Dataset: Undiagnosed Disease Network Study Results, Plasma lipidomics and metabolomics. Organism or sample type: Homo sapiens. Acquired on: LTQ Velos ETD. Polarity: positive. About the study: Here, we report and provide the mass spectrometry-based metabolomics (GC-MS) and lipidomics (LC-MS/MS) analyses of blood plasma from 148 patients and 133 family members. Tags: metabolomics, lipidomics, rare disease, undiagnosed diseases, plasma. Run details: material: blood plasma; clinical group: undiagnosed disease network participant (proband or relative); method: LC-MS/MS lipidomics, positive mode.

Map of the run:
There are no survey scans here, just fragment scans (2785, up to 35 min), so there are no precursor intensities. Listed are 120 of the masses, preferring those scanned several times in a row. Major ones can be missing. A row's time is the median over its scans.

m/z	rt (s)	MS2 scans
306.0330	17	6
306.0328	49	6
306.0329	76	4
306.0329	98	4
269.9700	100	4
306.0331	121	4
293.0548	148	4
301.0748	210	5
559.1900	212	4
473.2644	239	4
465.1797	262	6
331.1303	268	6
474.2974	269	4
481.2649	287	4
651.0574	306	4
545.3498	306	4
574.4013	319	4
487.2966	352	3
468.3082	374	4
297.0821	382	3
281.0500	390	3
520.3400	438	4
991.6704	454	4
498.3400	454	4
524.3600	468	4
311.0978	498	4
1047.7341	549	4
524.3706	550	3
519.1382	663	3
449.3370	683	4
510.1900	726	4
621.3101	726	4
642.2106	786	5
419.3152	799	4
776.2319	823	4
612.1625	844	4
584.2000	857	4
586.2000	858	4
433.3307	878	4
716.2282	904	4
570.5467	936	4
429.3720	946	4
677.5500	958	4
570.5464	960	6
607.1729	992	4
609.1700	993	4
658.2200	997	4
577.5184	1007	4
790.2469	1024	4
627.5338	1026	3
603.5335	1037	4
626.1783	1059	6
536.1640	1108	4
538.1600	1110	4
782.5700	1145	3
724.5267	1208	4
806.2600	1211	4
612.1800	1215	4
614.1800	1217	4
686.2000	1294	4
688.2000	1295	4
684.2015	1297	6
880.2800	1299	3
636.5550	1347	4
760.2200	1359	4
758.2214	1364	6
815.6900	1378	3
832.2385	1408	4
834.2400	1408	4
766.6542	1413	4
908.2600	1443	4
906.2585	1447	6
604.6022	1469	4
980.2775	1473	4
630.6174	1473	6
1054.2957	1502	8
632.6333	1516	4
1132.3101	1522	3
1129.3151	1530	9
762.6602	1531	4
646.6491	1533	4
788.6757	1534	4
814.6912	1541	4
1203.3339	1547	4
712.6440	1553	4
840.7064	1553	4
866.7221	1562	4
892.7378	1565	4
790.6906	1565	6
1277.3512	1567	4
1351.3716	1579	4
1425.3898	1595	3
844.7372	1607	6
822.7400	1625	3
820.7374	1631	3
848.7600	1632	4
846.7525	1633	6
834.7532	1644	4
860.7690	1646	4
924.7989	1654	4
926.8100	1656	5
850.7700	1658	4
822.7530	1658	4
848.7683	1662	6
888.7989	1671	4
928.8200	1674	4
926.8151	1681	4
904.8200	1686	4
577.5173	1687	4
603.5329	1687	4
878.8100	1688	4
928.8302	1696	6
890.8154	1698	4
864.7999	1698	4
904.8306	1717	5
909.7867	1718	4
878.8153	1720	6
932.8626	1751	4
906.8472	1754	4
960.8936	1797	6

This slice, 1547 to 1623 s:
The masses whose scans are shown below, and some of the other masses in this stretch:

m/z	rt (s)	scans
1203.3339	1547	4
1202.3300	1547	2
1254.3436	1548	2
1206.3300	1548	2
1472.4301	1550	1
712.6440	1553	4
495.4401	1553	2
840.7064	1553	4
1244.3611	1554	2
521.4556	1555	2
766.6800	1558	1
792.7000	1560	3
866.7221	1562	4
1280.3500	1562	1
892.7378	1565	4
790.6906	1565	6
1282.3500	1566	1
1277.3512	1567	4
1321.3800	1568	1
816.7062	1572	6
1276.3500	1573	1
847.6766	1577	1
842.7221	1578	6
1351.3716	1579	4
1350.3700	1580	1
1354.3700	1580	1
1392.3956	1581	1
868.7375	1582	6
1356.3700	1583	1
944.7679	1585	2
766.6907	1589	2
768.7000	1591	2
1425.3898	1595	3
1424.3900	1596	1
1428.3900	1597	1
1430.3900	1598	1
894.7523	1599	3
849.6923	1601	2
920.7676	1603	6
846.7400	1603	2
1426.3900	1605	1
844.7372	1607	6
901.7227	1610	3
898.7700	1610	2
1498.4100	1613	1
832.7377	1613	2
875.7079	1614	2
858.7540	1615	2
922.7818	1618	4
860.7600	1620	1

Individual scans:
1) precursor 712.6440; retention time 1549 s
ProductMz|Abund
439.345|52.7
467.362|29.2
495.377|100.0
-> Ion formula C43H86NO6+; adduct and structure open. This scan alone may not settle the call. Much of the strong signal is not assigned to this ion.

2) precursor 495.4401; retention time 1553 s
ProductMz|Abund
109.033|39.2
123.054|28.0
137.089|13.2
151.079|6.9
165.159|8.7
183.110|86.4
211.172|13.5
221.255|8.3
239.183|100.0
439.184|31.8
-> Ion formula C31H59O4+; adduct and structure open. This scan alone may not settle the call. Much of the strong signal is not assigned to this ion.

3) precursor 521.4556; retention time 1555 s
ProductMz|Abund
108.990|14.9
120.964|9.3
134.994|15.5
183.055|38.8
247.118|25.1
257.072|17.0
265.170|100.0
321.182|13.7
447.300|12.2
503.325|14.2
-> Ion formula C33H61O4+; adduct and structure open. This scan alone may not settle the call. Much of the strong signal is not assigned to this ion.

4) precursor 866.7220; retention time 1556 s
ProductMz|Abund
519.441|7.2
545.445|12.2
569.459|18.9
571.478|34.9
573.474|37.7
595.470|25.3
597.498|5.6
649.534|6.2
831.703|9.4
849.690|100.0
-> Ion formula C55H96NO6+; adduct and structure open. This scan alone may not settle the call.

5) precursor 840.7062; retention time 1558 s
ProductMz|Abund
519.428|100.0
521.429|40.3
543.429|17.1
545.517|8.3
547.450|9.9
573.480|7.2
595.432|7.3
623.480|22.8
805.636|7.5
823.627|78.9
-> Best ion formula, uncertain: C53H94NO6+. Much of the strong signal is not assigned to this ion.

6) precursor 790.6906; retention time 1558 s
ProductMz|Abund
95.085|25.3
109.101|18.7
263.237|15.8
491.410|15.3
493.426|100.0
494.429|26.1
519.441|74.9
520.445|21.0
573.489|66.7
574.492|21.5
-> Level 3: TG 46:3 | C49H88O6 | [M+NH4]+. Only the total of carbons and double bonds is known.
Assigned peaks:
573.489 = C37H65O4+
519.441 = C33H59O4+
493.426 = C31H57O4+
491.410 = C31H55O4+
263.237 = C18H31O+
109.101 = C8H13+
95.085 = C7H11+

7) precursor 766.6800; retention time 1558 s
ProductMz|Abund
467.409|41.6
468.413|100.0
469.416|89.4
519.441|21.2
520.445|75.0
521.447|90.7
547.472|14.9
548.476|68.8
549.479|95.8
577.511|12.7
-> Ion formula C47H90NO6+; adduct and structure open. What was isolated is the M+2 isotope of that ion.

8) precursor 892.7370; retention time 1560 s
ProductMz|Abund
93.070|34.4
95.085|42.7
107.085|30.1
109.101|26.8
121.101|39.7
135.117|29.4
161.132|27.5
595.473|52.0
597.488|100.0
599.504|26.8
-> Level 3: TG 54:8 | C57H94O6 | [M+NH4]+.
Assigned peaks:
599.504 = C39H67O4+
597.488 = C39H65O4+
595.473 = C39H63O4+
161.132 = C12H17+
135.117 = C10H15+
121.101 = C9H13+
109.101 = C8H13+
107.085 = C8H11+
95.085 = C7H11+
93.070 = C7H9+

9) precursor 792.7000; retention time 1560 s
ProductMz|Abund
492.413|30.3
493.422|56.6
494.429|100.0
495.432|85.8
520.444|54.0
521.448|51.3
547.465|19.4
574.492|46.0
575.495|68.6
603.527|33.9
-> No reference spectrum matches. No formula scored well.

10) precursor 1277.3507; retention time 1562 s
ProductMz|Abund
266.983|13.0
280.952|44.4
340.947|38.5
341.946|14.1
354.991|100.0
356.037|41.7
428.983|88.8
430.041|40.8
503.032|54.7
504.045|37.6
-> Reads as siloxane background ion. This scan alone may not settle the call. Estimated probability 0.93.

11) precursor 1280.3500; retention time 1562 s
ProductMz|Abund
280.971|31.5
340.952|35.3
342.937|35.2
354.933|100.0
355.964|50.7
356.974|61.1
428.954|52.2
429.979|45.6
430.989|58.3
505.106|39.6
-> Reads as siloxane background ion. This scan alone may not settle the call. Estimated probability 0.93.

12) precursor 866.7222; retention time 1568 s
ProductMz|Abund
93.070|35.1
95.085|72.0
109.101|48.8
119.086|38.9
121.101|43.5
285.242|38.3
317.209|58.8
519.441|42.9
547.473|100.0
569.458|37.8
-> [M+NH4]+ of TG 52:7, C55H92O6 (rule-based lipid annotation). Sum composition; the individual chains are not resolved.
Assigned peaks:
569.458 = C37H61O4+
547.473 = C35H63O4+
519.441 = C33H59O4+
285.242 = C17H33O3+
121.101 = C9H13+
119.086 = C9H11+
109.101 = C8H13+
95.085 = C7H11+
93.070 = C7H9+

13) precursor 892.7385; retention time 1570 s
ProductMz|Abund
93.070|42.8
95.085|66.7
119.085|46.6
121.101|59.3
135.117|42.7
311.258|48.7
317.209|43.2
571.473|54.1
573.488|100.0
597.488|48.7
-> [M+NH4]+ of TG 54:8, C57H94O6 (rule-based lipid annotation).
Assigned peaks:
597.488 = C39H65O4+
573.488 = C37H65O4+
571.473 = C37H63O4+
311.258 = C19H35O3+
135.117 = C10H15+
121.101 = C9H13+
119.085 = C9H11+
95.085 = C7H11+
93.070 = C7H9+

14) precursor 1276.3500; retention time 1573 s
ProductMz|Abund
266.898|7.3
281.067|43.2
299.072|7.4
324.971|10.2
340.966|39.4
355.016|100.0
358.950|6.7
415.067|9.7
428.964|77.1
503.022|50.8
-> Reads as siloxane background ion. This scan alone may not settle the call. Estimated probability 0.93.

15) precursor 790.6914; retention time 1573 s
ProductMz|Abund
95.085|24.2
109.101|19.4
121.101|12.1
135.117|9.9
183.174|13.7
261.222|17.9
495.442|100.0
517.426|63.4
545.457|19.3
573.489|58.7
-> [M+NH4]+ of TG 46:3, C49H88O6 (rule-based lipid annotation).
Assigned peaks:
573.489 = C37H65O4+
545.457 = C35H61O4+
517.426 = C33H57O4+
495.442 = C31H59O4+
261.222 = C18H29O+
183.174 = C12H23O+
135.117 = C10H15+
121.101 = C9H13+
109.101 = C8H13+
95.085 = C7H11+

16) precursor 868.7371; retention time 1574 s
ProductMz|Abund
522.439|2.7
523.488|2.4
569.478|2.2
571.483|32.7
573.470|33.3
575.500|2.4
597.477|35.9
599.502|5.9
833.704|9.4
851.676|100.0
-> Ion formula C55H98NO6+; adduct and structure open.

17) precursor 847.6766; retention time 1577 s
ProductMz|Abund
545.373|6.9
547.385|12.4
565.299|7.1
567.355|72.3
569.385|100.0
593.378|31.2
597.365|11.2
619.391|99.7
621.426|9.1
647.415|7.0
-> Ion formula C53H92NaO6+; adduct and structure open. This scan alone may not settle the call.

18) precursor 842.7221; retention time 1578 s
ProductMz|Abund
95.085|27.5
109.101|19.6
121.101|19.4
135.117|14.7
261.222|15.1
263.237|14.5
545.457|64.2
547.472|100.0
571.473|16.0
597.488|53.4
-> Level 3: TG 50:5 | C53H92O6 | [M+NH4]+. Only the total of carbons and double bonds is known.
Assigned peaks:
597.488 = C39H65O4+
571.473 = C37H63O4+
547.472 = C35H63O4+
545.457 = C35H61O4+
263.237 = C18H31O+
261.222 = C18H29O+
135.117 = C10H15+
121.101 = C9H13+
109.101 = C8H13+
95.085 = C7H11+

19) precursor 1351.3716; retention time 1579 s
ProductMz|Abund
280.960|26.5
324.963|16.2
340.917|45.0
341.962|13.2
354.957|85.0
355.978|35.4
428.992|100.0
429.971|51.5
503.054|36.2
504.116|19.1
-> Reads as siloxane background ion. This scan alone may not settle the call. Estimated probability 0.93.

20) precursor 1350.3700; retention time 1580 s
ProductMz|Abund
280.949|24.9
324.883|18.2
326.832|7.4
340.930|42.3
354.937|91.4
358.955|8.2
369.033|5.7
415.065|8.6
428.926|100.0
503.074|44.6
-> Reads as siloxane background ion. This scan alone may not settle the call. Estimated probability 0.93.

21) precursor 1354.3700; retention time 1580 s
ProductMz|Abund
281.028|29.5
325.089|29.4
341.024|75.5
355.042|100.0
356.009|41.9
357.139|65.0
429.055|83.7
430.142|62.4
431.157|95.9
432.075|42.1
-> Reads as siloxane background ion. This scan alone may not settle the call. Estimated probability 0.93.

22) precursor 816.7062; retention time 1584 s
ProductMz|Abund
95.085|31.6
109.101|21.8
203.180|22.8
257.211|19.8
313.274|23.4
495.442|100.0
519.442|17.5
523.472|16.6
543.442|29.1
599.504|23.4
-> Level 3: TG 48:4 | C51H90O6 | [M+NH4]+.
Assigned peaks:
599.504 = C39H67O4+
543.442 = C35H59O4+
523.472 = C33H63O4+
519.442 = C33H59O4+
495.442 = C31H59O4+
313.274 = C19H37O3+
257.211 = C15H29O3+
203.180 = C15H23+
109.101 = C8H13+
95.085 = C7H11+

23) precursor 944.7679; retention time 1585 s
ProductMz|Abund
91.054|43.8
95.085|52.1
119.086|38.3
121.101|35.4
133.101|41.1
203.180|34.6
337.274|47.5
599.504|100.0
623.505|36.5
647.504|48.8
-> Lipid: TG 58:10 (C61H98O6, [M+NH4]+).
Assigned peaks:
647.504 = C43H67O4+
623.505 = C41H67O4+
599.504 = C39H67O4+
337.274 = C21H37O3+
203.180 = C15H23+
133.101 = C10H13+
121.101 = C9H13+
119.086 = C9H11+
95.085 = C7H11+
91.054 = C7H7+

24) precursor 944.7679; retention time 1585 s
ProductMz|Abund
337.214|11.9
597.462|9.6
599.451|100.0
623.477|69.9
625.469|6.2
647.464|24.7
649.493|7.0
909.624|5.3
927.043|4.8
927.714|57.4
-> Best ion formula, uncertain: C61H102NO6+.

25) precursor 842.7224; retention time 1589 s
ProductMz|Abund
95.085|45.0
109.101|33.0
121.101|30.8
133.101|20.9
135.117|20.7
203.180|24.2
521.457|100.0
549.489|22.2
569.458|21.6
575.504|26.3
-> triacylglycerol; TG 50:5; C53H92O6; [M+NH4]+.
Assigned peaks:
575.504 = C37H67O4+
569.458 = C37H61O4+
549.489 = C35H65O4+
521.457 = C33H61O4+
203.180 = C15H23+
135.117 = C10H15+
133.101 = C10H13+
121.101 = C9H13+
109.101 = C8H13+
95.085 = C7H11+

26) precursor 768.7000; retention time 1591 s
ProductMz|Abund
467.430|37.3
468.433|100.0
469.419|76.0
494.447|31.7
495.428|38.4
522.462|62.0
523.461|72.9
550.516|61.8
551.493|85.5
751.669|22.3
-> Best ion formula, uncertain: C47H92NO6+. What was isolated is the M+2 isotope of that ion.

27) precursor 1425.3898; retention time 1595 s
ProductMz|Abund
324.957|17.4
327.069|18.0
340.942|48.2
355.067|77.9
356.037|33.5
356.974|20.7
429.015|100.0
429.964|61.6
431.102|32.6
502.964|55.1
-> Reads as siloxane background ion. This scan alone may not settle the call. Estimated probability 0.93.

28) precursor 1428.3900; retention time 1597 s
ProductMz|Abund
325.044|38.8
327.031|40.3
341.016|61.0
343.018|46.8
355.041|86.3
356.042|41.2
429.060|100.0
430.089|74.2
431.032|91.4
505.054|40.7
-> Reads as siloxane background ion. This scan alone may not settle the call. Estimated probability 0.93.

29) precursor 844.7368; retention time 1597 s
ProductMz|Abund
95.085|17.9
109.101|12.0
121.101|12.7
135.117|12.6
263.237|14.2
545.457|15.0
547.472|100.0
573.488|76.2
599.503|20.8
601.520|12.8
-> triacylglycerol; TG 50:4; C53H94O6; [M+NH4]+. Only the total of carbons and double bonds is known.
Assigned peaks:
601.520 = C39H69O4+
599.503 = C39H67O4+
573.488 = C37H65O4+
547.472 = C35H63O4+
545.457 = C35H61O4+
263.237 = C18H31O+
135.117 = C10H15+
121.101 = C9H13+
109.101 = C8H13+
95.085 = C7H11+

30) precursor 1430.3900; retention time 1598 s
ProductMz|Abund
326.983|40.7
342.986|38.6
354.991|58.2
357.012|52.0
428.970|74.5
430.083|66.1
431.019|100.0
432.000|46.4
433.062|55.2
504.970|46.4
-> Reads as siloxane background ion. This scan alone may not settle the call. Estimated probability 0.90.

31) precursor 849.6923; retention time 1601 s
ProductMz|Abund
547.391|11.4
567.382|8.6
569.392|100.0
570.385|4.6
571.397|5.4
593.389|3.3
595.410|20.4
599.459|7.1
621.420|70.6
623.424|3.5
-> Ion formula C53H94NaO6+; adduct and structure open. This scan alone may not settle the call. Much of the strong signal is not assigned to this ion.

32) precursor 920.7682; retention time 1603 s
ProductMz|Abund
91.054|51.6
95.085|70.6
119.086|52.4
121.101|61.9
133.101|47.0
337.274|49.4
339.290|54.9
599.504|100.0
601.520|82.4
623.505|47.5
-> [M+NH4]+ of TG 56:8, C59H98O6 (rule-based lipid annotation).
Assigned peaks:
623.505 = C41H67O4+
601.520 = C39H69O4+
599.504 = C39H67O4+
339.290 = C21H39O3+
337.274 = C21H37O3+
133.101 = C10H13+
121.101 = C9H13+
119.086 = C9H11+
95.085 = C7H11+
91.054 = C7H7+

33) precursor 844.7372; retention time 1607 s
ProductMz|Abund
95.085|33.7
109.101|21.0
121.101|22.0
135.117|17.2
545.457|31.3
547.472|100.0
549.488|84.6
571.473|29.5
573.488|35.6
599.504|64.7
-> Level 3: TG 50:4 | C53H94O6 | [M+NH4]+.
Assigned peaks:
599.504 = C39H67O4+
573.488 = C37H65O4+
571.473 = C37H63O4+
549.488 = C35H65O4+
547.472 = C35H63O4+
545.457 = C35H61O4+
135.117 = C10H15+
121.101 = C9H13+
109.101 = C8H13+
95.085 = C7H11+

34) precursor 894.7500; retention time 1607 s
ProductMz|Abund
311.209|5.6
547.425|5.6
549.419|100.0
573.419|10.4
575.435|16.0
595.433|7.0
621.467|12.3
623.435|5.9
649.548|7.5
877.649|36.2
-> Best ion formula, uncertain: C57H100NO6+. This scan alone may not settle the call. Estimated probability 0.84.
Assigned peaks:
549.419 = C36H55NO3+•

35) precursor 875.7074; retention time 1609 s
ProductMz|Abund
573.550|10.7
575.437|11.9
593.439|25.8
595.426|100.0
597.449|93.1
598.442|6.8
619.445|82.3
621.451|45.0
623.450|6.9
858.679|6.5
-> Ion formula C55H96NaO6+; adduct and structure open. This scan alone may not settle the call.

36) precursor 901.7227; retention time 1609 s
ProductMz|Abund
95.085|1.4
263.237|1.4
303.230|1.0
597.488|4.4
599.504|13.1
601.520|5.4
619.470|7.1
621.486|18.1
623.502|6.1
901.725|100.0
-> C57H98NaO6+; most likely C57H98O6 as [M+Na]+. No structure assigned. Estimated probability 0.98. Class: Glycerolipids.
Assigned peaks:
901.725 = C57H98NaO6+ precursor
601.520 = C39H69O4+
597.488 = C39H65O4+
303.230 = C18H32NaO2+
263.237 = C18H31O+
95.085 = C7H11+

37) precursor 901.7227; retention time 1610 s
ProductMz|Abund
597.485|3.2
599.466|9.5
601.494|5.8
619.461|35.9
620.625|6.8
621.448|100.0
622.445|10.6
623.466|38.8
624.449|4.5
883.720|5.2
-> C57H98NaO6+; most likely C57H98O6 as [M+Na]+. No structure assigned. Estimated probability 0.92. Class: Glycerolipids. This scan alone may not settle the call.
Assigned peaks:
621.448 = C38H62NaO5+
601.494 = C40H66NaO2+

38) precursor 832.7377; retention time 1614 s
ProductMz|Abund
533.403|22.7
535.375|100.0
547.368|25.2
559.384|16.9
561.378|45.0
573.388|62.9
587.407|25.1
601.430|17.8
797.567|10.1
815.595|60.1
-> Best ion formula, uncertain: C52H98NO6+. Much of the strong signal is not assigned to this ion.

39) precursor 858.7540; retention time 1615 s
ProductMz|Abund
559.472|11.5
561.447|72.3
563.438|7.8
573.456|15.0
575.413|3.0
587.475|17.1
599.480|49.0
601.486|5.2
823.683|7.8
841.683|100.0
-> Ion formula C54H100NO6+; adduct and structure open. This scan alone may not settle the call. Much of the strong signal is not assigned to this ion.

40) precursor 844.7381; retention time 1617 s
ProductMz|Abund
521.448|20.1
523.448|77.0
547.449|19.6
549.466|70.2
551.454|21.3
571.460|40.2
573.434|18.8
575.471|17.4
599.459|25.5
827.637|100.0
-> Best ion formula, uncertain: C53H98NO6+. Much of the strong signal is not assigned to this ion.

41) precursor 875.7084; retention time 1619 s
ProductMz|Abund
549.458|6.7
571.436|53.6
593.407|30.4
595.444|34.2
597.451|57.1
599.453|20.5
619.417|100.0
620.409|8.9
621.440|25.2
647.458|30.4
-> Ion formula C55H96NaO6+; adduct and structure open. This scan alone may not settle the call.

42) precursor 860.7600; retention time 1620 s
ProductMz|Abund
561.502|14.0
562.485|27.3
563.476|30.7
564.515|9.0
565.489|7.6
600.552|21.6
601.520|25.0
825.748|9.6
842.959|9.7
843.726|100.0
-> Best ion formula, uncertain: C54H100NO6+. What was isolated is the M+2 isotope of that ion.

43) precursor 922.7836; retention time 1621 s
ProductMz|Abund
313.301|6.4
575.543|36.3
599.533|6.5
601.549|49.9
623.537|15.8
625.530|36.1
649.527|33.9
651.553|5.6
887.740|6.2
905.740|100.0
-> Best ion formula, uncertain: C59H104NO6+.

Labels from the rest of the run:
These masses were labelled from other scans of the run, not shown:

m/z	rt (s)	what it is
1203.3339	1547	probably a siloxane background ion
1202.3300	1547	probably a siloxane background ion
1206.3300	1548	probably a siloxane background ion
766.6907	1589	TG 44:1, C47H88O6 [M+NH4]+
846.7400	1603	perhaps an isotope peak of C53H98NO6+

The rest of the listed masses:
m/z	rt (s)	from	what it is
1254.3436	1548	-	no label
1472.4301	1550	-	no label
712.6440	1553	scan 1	probably C43H86NO6+ (the spectrum may be mixed)
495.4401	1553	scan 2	probably C31H59O4+ (the spectrum may be mixed)
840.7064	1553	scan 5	tentatively C53H94NO6+ (the spectrum may be mixed)
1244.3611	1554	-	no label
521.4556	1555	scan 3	probably C33H61O4+ (the spectrum may be mixed)
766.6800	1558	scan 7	perhaps an isotope peak of C47H90NO6+
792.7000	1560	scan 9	no label
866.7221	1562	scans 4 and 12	TG 52:7, C55H92O6 [M+NH4]+
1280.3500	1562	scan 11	probably a siloxane background ion
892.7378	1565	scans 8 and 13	TG 54:8, C57H94O6 [M+NH4]+
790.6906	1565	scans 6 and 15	TG 46:3, C49H88O6 [M+NH4]+
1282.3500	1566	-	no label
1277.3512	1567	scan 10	probably a siloxane background ion
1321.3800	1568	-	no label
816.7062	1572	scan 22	TG 48:4, C51H90O6 [M+NH4]+
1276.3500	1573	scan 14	probably a siloxane background ion
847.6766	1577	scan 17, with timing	probably [M+Na]+ of the molecule that gives 842.7221 (TG 50:5)
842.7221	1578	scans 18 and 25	TG 50:5, C53H92O6 [M+NH4]+
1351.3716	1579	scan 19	probably a siloxane background ion
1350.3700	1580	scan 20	probably a siloxane background ion
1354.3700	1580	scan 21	probably a siloxane background ion
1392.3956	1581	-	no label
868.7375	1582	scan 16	probably C55H98NO6+
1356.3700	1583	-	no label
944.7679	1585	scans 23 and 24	TG 58:10, C61H98O6 [M+NH4]+
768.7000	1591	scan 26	perhaps an isotope peak of C47H92NO6+
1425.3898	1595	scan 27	probably a siloxane background ion
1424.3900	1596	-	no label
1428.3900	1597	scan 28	probably a siloxane background ion
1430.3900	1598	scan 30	probably a siloxane background ion
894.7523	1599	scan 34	tentatively C57H100NO6+
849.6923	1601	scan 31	probably C53H94NaO6+ (the spectrum may be mixed)
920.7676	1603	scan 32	TG 56:8, C59H98O6 [M+NH4]+
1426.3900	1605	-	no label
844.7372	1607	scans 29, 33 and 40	TG 50:4, C53H94O6 [M+NH4]+
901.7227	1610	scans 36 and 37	probably C57H98O6 [M+Na]+
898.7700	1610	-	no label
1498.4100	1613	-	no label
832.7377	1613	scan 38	tentatively C52H98NO6+ (the spectrum may be mixed)
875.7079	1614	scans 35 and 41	probably C55H96NaO6+
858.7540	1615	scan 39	probably C54H100NO6+ (the spectrum may be mixed)
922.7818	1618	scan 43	tentatively C59H104NO6+
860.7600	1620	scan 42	perhaps an isotope peak of C54H100NO6+

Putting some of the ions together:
- At 1578 s, 2 masses probably come from one molecule, TG 50:5 (C53H92O6): 842.7221 [M+NH4]+ and 847.6766 [M+Na]+.